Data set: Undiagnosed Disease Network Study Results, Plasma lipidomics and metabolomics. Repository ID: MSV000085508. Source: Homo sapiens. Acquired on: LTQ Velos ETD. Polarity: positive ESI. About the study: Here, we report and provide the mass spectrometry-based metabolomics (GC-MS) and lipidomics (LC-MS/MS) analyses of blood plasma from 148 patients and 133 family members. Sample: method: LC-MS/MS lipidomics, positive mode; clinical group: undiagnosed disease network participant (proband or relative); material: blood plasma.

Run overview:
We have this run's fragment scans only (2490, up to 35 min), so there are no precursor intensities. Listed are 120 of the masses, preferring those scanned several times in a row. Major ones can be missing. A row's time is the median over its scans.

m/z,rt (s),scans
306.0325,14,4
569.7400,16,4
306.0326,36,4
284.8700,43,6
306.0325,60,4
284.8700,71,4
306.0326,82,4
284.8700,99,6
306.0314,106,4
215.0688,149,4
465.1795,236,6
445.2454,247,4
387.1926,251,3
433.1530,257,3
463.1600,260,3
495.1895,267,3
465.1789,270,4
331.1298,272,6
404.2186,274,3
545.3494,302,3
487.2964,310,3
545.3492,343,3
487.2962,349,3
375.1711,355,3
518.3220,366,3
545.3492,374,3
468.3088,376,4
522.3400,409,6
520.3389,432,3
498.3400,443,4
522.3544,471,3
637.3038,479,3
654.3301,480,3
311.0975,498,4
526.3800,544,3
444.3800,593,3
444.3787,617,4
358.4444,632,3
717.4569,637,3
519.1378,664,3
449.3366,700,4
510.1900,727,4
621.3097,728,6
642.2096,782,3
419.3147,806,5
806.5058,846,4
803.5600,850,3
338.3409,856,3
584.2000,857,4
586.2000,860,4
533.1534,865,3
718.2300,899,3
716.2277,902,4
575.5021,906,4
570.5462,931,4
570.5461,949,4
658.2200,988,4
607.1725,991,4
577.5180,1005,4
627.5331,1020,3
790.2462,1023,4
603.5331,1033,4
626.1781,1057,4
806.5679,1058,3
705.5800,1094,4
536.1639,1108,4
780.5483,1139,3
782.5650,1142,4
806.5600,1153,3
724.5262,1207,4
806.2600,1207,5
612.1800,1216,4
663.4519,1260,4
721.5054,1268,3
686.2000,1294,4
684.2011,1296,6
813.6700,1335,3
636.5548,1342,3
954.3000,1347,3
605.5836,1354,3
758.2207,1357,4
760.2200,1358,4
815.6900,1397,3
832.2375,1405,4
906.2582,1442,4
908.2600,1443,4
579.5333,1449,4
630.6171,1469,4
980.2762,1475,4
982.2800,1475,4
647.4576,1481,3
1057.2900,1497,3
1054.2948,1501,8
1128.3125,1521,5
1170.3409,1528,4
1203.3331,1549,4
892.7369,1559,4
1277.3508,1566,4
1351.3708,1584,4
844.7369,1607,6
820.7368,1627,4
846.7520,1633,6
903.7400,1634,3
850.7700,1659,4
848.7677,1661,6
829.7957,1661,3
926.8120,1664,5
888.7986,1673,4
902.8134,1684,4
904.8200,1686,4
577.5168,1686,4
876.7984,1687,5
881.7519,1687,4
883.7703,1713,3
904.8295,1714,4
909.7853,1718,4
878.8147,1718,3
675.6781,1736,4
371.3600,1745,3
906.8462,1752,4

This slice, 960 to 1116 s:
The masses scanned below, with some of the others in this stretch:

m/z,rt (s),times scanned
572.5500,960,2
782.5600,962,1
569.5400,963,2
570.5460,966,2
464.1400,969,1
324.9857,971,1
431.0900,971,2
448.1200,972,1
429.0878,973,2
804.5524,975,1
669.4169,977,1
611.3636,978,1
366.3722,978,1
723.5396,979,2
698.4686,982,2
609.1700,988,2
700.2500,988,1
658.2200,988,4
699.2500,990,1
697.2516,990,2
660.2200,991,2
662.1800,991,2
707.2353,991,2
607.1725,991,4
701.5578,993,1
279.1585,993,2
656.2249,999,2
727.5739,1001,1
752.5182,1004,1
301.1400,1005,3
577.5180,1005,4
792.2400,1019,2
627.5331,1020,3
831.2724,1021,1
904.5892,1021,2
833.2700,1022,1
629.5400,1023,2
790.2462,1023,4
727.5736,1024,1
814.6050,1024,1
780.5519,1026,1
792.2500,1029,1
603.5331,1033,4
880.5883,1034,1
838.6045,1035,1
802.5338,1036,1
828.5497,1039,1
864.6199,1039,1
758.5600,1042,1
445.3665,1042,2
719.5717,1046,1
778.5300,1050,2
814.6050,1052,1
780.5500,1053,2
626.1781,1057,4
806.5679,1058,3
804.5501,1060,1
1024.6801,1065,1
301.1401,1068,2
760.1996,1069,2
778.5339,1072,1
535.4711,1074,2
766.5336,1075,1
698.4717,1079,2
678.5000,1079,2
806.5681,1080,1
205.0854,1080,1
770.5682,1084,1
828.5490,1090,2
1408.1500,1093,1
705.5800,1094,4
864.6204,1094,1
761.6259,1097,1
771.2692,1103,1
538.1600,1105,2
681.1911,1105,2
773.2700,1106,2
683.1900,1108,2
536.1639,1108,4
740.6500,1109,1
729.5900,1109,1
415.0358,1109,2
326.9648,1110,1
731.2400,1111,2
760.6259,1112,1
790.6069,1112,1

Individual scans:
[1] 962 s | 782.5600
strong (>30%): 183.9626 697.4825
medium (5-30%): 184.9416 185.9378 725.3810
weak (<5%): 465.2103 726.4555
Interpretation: Tentative composition C44H79NO8P+. What was isolated is the M+2 isotope of that ion.

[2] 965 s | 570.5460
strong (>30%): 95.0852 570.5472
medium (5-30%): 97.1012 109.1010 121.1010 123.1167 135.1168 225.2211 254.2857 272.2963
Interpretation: Fragments with one fitting formula: 135.1168 C10H15+, 123.1167 C9H15+, 121.1010 C9H13+, 109.1010 C8H13+, 97.1012 C7H13+, 95.0852 C7H11+.

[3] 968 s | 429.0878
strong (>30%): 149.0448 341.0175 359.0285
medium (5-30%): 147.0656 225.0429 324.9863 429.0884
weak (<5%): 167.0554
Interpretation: Reads as siloxane background ion. Estimated probability 0.95.

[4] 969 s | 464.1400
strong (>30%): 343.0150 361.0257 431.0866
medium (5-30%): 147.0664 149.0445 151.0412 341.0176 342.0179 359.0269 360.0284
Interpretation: Fragments with one fitting formula: 149.0445 C5H9O5+, 147.0664 C7H7N4+.

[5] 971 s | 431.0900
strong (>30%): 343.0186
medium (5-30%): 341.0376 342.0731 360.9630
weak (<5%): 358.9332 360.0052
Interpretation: Reads as inorganic or metal-containing ion. A better scan would help confirm this. Estimated probability 0.78.

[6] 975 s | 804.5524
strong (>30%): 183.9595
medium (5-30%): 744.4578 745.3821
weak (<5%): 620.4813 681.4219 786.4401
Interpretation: Tentative composition C46H79NO8P+. A better scan would help confirm this. Some main peaks are unassigned, so the spectrum may be mixed.

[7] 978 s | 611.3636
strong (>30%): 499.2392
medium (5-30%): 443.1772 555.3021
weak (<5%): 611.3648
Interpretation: Tentative composition C40H52O3P+. Estimated probability 0.66. Likely class: Benzene and substituted derivatives.
Fragment ions:
611.3648 precursor
555.3021 C36H44O3P+ (loss of C4H8)
499.2392 C32H36O3P+
443.1772 C28H28O3P+
Structure candidates for C40H51O3P [M+H]+, most likely first:
CC(C)(C)c1ccc(OP(Oc2ccc(-c3ccccc3)cc2)Oc2ccc(C(C)(C)C)cc2C(C)(C)C)c(C(C)(C)C)c1 (in silico) (10%)
other (90%)

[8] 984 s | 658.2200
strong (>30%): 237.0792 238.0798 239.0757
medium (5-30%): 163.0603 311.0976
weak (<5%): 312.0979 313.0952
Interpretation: Ranked ion formulas (unconfirmed): C29H37N3NaO13+, score 0.38.

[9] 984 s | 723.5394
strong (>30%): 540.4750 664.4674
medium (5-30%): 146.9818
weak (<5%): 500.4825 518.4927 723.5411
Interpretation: Tentatively the lipid SM 34:2;O2 (C39H77N2O6P, [M+Na]+). Estimated probability 0.55.
Fragment ions:
723.5411 precursor
664.4674 C36H68NNaO6P+ (loss of C3H9N)
146.9818 C2H5NaO4P+

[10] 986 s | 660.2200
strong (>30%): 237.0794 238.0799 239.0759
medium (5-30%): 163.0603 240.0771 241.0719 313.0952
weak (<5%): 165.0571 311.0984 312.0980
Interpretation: Ranked ion formulas (unconfirmed): C31H38N3O11S+, score 0.15.

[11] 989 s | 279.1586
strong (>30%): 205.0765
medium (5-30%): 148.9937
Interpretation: Composition C16H23O4+; not identified further. A better scan would help confirm this. Some main peaks are unassigned, so the spectrum may be mixed.

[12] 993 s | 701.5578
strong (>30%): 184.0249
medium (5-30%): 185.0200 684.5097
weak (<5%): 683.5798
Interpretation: Likely the lipid SM 34:2;O2 (C39H77N2O6P, [M+H]+). Another ion of the same compound would help confirm this. Estimated probability 0.89.

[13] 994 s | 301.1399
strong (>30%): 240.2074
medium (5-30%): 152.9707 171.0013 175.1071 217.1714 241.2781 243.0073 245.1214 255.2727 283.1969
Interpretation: Composition C16H22NaO4+; not identified further. Another ion of the same compound would help confirm this.

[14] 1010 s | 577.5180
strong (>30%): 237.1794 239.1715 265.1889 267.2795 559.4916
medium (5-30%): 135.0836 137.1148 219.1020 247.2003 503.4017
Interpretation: Composition C37H69O4+; not identified further. A better scan would help confirm this. Some main peaks are unassigned, so the spectrum may be mixed.

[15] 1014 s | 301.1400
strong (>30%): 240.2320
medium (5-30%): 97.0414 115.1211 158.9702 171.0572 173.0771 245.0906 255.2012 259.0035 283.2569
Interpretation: Composition C16H22NaO4+; not identified further. Another ion of the same compound would help confirm this.

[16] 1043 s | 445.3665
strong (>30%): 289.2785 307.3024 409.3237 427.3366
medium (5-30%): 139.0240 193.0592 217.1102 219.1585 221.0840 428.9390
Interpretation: Tentative composition C29H49O3+. A better scan would help confirm this. Some main peaks are unassigned, so the spectrum may be mixed.

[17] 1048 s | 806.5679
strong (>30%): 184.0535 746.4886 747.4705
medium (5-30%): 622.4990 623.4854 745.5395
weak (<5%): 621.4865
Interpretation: Tentative composition C46H81NO8P+. Estimated probability 0.57.
Fragment ions:
746.4886 C43H71O8P+•
622.4990 C44H64NO+

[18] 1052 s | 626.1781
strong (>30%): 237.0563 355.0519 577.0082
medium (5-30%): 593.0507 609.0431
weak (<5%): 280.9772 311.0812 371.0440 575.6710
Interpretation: Reads as siloxane background ion. A better scan would help confirm this. Estimated probability 0.93.

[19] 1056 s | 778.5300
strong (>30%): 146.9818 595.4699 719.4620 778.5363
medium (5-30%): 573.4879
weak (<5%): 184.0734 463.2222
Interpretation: Tentative composition C42H78NNaO8P+. Estimated probability 0.51.
Fragment ions:
778.5363 precursor
719.4620 C39H69NaO8P+ (loss of C3H9N)
573.4879 C37H65O4+
146.9818 C2H5NaO4P+

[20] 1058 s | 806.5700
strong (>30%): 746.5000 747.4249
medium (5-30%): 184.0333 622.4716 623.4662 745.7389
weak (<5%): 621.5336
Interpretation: Tentative composition C46H81NO8P+. A better scan would help confirm this. Some main peaks are unassigned, so the spectrum may be mixed.

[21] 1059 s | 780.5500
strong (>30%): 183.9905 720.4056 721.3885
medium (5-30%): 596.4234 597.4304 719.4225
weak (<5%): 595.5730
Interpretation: Tentative composition C44H79NO8P+. A better scan would help confirm this. Some main peaks are unassigned, so the spectrum may be mixed.

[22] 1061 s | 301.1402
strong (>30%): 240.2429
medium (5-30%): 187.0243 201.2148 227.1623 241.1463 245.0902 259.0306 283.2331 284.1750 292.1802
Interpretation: Composition C16H22NaO4+; not identified further. Another ion of the same compound would help confirm this.

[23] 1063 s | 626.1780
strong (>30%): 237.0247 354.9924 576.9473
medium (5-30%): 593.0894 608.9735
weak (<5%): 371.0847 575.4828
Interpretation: Reads as siloxane background ion. A better scan would help confirm this. Estimated probability 0.93.

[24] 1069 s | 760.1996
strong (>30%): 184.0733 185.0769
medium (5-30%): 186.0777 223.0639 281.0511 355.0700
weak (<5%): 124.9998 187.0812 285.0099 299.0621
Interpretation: Reads as siloxane background ion. A better scan would help confirm this. Estimated probability 0.93.

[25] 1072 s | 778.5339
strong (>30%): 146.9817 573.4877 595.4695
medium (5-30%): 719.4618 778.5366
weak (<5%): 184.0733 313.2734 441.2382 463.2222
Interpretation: Tentative composition C42H78NNaO8P+. Estimated probability 0.51. Likely class: Glycerophospholipids.
Fragment ions:
778.5366 precursor
719.4618 C39H69NaO8P+ (loss of C3H9N)
573.4877 C37H65O4+
463.2222 C23H37NaO6P+
146.9817 C2H5NaO4P+

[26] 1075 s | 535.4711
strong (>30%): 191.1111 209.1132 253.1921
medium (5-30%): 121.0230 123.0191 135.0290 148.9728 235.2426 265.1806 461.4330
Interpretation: Tentative composition C34H63O4+. Some main peaks are unassigned, so the spectrum may be mixed.

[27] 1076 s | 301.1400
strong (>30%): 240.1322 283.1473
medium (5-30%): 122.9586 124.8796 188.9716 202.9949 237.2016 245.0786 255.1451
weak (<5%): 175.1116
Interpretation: Tentative composition C16H22NaO4+.

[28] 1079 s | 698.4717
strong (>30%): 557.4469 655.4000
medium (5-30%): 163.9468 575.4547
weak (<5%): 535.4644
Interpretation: Composition C36H70NNaO8P+; not identified further. A better scan would help confirm this. Some main peaks are unassigned, so the spectrum may be mixed.

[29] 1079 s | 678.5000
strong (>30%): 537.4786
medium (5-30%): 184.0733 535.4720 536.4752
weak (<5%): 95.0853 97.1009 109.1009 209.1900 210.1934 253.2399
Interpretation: Tentative composition C44H69ClNO2+. A better scan would help confirm this.

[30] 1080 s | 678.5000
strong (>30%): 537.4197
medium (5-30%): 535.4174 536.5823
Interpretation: Reads as inorganic or metal-containing ion. A better scan would help confirm this. Estimated probability 0.78.

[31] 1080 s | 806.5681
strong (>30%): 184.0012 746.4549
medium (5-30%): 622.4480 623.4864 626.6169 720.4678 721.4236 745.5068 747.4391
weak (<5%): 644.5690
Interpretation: Likely formula C46H80NO8P ([M+H]+, ion C46H81NO8P+).

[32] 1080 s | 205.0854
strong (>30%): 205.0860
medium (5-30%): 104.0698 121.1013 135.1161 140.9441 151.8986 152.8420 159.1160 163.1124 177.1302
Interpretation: Tentative composition C12H13O3+. A better scan would help confirm this.

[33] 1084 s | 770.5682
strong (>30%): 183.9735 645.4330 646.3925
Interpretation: Tentative composition C43H81NO8P+. A better scan would help confirm this. Some main peaks are unassigned, so the spectrum may be mixed.

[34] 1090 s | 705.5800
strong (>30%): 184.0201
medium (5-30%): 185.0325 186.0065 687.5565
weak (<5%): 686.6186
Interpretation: Tentative composition C40H82O7P+. A better scan would help confirm this. Some main peaks are unassigned, so the spectrum may be mixed.

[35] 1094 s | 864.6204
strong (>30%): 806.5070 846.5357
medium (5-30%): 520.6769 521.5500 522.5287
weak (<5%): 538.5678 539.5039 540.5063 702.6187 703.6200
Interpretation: Tentative composition C46H88NO13+. What was isolated is the M+2 isotope of that ion.

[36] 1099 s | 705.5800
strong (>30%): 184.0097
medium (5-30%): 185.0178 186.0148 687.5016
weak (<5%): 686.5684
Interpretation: Tentative composition C40H82O7P+. A better scan would help confirm this. Some main peaks are unassigned, so the spectrum may be mixed.

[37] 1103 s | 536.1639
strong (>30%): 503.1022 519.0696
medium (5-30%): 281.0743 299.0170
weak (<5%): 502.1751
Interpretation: Reads as siloxane background ion. A better scan would help confirm this. Estimated probability 0.93.

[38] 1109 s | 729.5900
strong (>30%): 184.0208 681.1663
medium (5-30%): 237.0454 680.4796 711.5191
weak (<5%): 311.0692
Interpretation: Tentative composition C41H82N2O6P+. A better scan would help confirm this. Some main peaks are unassigned, so the spectrum may be mixed.

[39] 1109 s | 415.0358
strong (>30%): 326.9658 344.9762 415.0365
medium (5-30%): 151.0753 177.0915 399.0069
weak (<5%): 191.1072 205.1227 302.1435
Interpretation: Reads as inorganic or metal-containing ion. Estimated probability 0.80.

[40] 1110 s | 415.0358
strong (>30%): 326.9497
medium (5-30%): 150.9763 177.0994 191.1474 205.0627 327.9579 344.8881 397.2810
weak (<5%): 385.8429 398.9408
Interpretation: Reads as inorganic or metal-containing ion. A better scan would help confirm this. Estimated probability 0.78.

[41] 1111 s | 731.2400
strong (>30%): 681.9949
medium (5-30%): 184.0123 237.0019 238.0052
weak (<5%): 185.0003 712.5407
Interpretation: Tentative composition C36H45BrN4NaO6+. Some main peaks are unassigned, so the spectrum may be mixed.

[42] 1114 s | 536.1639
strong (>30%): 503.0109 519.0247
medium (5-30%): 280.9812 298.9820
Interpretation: Reads as siloxane background ion. A better scan would help confirm this. Estimated probability 0.93.

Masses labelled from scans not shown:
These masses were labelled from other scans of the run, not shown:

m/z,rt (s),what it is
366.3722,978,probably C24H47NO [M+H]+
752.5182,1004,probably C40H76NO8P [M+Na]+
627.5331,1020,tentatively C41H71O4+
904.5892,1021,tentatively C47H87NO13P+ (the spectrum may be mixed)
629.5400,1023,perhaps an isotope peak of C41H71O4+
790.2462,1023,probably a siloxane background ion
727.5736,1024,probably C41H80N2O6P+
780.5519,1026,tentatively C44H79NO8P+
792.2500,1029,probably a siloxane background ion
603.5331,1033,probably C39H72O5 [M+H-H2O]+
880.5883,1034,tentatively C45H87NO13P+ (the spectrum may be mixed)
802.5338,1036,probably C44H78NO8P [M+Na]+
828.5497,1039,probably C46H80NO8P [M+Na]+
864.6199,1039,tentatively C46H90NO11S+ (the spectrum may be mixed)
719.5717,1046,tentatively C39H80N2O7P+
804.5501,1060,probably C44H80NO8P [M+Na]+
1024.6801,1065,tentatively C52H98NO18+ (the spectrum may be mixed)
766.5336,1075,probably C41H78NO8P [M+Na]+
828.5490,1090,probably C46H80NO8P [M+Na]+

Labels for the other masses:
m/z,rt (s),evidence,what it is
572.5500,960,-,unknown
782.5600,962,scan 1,perhaps an isotope peak of C44H79NO8P+
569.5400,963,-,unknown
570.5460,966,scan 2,unknown
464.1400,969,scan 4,unknown
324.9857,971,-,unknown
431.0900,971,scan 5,probably an inorganic or metal-containing ion
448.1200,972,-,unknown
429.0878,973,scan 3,probably a siloxane background ion
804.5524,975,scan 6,tentatively C46H79NO8P+ (the spectrum may be mixed)
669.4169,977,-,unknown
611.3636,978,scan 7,tentatively C40H52O3P+
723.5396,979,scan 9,"tentatively SM 34:2;O2, C39H77N2O6P [M+Na]+"
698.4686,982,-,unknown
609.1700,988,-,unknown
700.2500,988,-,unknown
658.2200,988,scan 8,unknown
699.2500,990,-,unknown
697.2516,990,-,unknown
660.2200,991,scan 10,unknown
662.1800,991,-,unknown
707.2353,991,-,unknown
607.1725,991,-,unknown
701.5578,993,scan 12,"likely SM 34:2;O2, C39H77N2O6P [M+H]+"
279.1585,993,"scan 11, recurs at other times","probably C16H23O4+ (the spectrum may be mixed) (perhaps background, or a peak's tail)"
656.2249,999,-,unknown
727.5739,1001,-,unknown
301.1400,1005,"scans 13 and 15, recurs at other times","probably C16H22NaO4+ (perhaps background, or a peak's tail)"
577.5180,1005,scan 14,probably C37H69O4+ (the spectrum may be mixed)
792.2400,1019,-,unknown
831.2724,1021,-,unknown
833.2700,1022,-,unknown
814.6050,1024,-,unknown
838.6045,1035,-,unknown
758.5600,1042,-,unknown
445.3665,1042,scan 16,tentatively C29H49O3+ (the spectrum may be mixed)
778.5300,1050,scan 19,tentatively C42H78NNaO8P+
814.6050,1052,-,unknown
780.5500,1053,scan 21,tentatively C44H79NO8P+ (the spectrum may be mixed)
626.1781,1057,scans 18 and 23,probably a siloxane background ion
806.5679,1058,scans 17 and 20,tentatively C46H81NO8P+
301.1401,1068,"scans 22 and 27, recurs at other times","probably C16H22NaO4+ (perhaps background, or a peak's tail)"
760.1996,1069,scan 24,probably a siloxane background ion
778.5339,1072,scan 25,tentatively C42H78NNaO8P+
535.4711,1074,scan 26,tentatively C34H63O4+ (the spectrum may be mixed)
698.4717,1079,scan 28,probably C36H70NNaO8P+ (the spectrum may be mixed)
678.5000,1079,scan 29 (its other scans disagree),tentatively C44H69ClNO2+
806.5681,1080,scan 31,probably C46H80NO8P [M+H]+
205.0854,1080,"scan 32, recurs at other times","tentatively C12H13O3+ (perhaps background, or a peak's tail)"
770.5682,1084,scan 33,tentatively C43H81NO8P+ (the spectrum may be mixed)
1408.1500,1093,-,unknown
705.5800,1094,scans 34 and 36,tentatively C40H82O7P+ (the spectrum may be mixed)
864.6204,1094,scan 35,perhaps an isotope peak of C46H88NO13+
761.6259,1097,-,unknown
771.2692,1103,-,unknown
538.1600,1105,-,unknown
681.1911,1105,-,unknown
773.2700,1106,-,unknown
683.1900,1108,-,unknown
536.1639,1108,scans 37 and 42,probably a siloxane background ion
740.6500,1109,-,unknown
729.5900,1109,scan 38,tentatively C41H82N2O6P+ (the spectrum may be mixed)
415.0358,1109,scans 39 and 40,probably an inorganic or metal-containing ion
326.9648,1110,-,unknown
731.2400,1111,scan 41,tentatively C36H45BrN4NaO6+ (the spectrum may be mixed)
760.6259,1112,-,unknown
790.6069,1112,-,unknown